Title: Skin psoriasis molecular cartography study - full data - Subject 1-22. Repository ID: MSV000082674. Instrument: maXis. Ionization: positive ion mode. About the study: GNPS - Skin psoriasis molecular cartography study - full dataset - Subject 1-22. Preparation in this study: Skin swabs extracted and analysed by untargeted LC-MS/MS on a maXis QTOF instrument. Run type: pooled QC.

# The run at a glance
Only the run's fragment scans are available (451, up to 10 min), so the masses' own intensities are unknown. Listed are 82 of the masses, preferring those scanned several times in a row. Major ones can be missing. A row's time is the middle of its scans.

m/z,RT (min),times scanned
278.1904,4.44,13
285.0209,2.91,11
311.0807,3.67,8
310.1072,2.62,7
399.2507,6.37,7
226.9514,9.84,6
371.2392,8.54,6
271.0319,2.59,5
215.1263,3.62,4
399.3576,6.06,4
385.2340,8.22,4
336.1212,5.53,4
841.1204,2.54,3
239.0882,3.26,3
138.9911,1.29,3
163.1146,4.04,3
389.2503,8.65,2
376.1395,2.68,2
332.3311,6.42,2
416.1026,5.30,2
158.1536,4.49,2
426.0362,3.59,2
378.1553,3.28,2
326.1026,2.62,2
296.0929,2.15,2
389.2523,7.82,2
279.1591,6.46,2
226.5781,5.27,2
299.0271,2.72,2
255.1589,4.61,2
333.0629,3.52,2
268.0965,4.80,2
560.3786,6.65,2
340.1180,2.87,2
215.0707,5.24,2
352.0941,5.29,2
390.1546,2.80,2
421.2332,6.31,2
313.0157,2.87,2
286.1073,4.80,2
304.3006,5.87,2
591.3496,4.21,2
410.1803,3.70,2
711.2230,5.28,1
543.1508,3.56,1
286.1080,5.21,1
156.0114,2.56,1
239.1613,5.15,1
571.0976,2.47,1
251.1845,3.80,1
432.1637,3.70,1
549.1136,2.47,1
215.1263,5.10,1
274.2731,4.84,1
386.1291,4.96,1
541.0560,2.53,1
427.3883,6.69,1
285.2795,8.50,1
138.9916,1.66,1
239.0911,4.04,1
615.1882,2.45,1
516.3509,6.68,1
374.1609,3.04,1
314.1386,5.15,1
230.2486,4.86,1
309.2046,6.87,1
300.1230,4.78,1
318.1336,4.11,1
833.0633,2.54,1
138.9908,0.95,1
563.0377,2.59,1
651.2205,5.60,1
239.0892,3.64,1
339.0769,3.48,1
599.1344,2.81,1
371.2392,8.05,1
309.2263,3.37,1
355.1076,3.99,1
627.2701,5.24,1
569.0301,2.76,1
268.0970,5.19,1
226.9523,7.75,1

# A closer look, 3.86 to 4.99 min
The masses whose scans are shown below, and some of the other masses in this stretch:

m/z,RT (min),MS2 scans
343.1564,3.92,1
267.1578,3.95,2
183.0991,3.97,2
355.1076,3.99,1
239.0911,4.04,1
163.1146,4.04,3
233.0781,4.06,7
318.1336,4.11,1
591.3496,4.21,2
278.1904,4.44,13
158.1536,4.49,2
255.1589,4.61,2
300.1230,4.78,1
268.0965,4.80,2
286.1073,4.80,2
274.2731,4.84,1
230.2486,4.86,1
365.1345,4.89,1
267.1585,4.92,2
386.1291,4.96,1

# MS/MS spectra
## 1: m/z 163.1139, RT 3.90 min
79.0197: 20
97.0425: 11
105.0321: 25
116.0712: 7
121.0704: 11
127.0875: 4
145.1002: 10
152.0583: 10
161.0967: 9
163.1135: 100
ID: No confident match or formula.

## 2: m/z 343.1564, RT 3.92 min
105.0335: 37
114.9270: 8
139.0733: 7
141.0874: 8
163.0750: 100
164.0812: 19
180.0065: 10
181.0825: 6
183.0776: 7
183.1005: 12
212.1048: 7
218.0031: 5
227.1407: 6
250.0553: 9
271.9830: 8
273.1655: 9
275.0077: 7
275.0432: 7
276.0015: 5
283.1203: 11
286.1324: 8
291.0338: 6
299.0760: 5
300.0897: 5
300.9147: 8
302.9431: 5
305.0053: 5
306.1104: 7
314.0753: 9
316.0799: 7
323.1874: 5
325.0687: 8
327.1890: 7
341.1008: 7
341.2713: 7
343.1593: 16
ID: Tentatively Di(propylene glycol) dibenzoate, CC(COCC(C)OC(=O)c1ccccc1)OC(=O)c1ccccc1 or a related isomer (C20H22O5, [M+H]+). This scan alone may not settle the call. (p = 0.62).
Possible structures for C20H22O5 [M+H]+ (probability): 35% Di(propylene glycol) dibenzoate, CC(COCC(C)OC(=O)c1ccccc1)OC(=O)c1ccccc1; 6% 3-(3-benzoyloxypropoxy)propyl benzoate, O=C(OCCCOCCCOC(=O)c1ccccc1)c1ccccc1; 6% 2-(2-benzoyloxypropoxy)propyl benzoate, CC(COC(=O)c1ccccc1)OCC(C)OC(=O)c1ccccc1; 53% not listed

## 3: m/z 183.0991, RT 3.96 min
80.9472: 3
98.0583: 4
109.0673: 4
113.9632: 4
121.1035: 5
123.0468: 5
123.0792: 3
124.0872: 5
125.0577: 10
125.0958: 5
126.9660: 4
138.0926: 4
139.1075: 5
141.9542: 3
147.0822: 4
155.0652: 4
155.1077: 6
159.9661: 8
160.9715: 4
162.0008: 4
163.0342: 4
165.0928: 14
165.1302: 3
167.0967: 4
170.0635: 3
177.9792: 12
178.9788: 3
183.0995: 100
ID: Tentative composition C8H16NaO3+.

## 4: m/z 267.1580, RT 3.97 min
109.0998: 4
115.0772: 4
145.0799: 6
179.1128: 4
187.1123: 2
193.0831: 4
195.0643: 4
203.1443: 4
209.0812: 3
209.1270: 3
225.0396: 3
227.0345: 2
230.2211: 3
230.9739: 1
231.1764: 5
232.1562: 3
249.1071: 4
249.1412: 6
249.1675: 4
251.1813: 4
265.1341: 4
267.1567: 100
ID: Composition C15H23O4+; not identified further. This scan alone may not settle the call.

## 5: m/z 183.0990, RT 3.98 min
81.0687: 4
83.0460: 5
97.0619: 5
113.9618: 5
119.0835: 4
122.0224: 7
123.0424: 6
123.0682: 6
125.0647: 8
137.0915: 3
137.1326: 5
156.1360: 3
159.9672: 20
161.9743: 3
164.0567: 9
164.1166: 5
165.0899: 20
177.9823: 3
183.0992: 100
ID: Mass differences fit CH2O2 + H2O to 119.0835.

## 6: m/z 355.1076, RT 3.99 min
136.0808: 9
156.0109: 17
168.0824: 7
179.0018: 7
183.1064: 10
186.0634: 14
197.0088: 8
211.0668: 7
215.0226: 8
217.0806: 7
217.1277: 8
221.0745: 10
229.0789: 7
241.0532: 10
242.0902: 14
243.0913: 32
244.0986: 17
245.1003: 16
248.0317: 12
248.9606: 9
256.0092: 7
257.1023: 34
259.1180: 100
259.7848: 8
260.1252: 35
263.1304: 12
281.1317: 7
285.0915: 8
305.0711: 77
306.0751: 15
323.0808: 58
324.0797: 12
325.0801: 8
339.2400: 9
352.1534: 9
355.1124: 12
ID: Mass differences fit CH4O to 323.0808. Formula candidates: C14H19N4O5S+ 0.11.

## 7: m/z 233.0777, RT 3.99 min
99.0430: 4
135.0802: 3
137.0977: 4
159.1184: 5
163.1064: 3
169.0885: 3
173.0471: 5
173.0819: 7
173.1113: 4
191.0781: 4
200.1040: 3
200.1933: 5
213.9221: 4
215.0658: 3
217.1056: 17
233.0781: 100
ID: Tentative composition C11H14NaO4+. This ion alone may not settle the call.

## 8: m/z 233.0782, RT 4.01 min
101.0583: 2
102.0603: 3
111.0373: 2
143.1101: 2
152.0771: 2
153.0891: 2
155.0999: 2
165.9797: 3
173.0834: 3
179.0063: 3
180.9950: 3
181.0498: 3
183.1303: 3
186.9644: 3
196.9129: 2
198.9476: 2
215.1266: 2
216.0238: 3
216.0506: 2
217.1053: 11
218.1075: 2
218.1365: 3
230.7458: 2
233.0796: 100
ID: Tentative composition C11H14NaO4+. This ion alone may not settle the call.

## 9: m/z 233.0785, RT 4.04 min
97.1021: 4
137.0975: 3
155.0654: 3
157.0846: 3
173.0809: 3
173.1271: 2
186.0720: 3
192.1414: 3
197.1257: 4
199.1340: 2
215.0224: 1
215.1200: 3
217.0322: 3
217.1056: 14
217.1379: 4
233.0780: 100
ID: Tentative composition C11H14NaO4+. This ion alone may not settle the call.

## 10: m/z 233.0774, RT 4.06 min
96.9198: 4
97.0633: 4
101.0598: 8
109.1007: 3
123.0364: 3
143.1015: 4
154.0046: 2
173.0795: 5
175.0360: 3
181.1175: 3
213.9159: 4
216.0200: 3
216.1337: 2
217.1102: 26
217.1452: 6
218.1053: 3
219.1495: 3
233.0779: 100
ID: Tentative composition C11H14NaO4+. This ion alone may not settle the call.

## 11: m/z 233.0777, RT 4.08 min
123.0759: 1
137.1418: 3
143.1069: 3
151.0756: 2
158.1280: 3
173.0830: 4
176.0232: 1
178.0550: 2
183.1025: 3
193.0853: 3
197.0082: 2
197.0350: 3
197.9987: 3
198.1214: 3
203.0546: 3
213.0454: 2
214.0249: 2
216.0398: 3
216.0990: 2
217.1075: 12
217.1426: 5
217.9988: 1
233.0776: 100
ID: Tentative composition C11H14NaO4+. This ion alone may not settle the call.

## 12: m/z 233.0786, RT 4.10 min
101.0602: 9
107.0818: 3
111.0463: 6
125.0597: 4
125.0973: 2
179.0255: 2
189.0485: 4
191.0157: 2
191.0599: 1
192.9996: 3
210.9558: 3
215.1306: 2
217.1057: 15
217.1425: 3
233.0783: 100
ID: Tentative composition C11H14NaO4+. This ion alone may not settle the call.

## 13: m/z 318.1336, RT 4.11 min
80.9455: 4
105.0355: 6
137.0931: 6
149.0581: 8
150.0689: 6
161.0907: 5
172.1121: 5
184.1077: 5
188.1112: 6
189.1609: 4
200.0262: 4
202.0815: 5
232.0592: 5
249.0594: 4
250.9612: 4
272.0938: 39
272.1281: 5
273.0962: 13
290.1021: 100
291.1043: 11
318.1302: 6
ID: Mass differences fit C2H4 to 290.1021. Small ions: 172.1121 C12H14N+, 161.0907 C6H13N2O3+.

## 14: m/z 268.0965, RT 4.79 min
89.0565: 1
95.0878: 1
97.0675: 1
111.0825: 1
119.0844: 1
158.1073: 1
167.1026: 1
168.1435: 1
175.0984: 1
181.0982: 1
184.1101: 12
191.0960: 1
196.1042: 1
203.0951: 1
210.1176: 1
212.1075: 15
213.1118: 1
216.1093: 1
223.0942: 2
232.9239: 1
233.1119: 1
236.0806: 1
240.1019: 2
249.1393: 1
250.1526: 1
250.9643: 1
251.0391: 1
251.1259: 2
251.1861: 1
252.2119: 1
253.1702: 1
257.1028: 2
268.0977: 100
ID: Mass differences fit CO to 240.1019. Composition C16H14NO3+; not identified further.

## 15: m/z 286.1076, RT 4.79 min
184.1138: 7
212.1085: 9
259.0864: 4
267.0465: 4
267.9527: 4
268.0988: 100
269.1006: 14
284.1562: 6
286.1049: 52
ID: Tentative composition C16H16NO4+. This ion alone may not settle the call.

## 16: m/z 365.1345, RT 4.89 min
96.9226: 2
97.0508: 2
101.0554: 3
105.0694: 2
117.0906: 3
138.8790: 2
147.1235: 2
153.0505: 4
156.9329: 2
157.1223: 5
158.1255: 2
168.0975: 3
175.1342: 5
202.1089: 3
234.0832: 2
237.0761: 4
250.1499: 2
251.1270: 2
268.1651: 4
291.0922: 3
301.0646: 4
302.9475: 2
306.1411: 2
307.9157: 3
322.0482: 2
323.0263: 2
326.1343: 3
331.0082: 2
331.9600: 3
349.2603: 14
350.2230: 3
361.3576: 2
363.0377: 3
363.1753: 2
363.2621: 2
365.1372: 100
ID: Composition C20H22NaO5+; not identified further. This ion alone may not settle the call.

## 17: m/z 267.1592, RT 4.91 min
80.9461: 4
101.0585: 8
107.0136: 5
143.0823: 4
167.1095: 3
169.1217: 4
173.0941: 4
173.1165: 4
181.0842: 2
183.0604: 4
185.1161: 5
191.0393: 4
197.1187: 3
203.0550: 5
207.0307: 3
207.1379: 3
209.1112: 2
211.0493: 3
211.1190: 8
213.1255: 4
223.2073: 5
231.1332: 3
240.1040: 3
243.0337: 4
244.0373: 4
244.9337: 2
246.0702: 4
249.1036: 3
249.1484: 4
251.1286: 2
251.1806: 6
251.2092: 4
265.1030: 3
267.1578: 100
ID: Mass differences fit H2O to 249.1484, C2H4O2 to 207.1379. C15H23O4+; most likely C15H22O4 as [M+H]+. No structure assigned.

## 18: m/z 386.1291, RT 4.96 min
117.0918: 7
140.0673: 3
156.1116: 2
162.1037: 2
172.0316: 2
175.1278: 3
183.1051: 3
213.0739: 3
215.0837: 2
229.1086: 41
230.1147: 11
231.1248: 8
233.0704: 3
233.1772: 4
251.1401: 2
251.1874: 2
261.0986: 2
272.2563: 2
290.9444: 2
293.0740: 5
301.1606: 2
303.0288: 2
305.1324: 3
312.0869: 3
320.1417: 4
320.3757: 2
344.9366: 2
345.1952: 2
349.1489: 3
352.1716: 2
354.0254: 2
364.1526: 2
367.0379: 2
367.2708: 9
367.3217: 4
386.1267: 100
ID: C18H20N5O3S+; most likely C18H19N5O3S as [M+H]+. No structure assigned. This scan alone may not settle the call. (p = 0.74).
Possible structures for C18H19N5O3S [M+H]+ (probability): 10% COc1ccc(C)c(Nc2nccnc2NS(=O)(=O)c2cccc(N)c2)c1; 90% not listed

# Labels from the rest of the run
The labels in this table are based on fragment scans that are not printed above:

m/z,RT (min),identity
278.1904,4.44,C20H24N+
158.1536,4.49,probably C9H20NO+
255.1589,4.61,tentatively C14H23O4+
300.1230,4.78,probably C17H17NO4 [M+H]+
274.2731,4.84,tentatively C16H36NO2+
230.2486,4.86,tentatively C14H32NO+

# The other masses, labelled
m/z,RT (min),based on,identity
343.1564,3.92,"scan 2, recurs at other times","tentatively Di(propylene glycol) dibenzoate or an isomer, C20H22O5 [M+H]+, usually a lab contaminant (perhaps background, or a peak's tail)"
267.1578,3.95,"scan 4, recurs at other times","probably C15H23O4+ (perhaps background, or a peak's tail)"
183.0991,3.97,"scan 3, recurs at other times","tentatively C8H16NaO3+ (perhaps background, or a peak's tail)"
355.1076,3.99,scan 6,not assigned
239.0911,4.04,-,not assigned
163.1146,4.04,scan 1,not assigned
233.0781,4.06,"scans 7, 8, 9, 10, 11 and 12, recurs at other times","tentatively C11H14NaO4+ (perhaps background, or a peak's tail)"
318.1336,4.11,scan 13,not assigned
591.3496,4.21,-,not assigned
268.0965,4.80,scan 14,probably C16H14NO3+
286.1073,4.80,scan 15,tentatively C16H16NO4+
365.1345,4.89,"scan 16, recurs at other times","probably C20H22NaO5+ (perhaps background, or a peak's tail)"
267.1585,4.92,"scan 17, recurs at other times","probably C15H22O4 [M+H]+ (perhaps background, or a peak's tail)"
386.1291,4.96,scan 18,probably C18H19N5O3S [M+H]+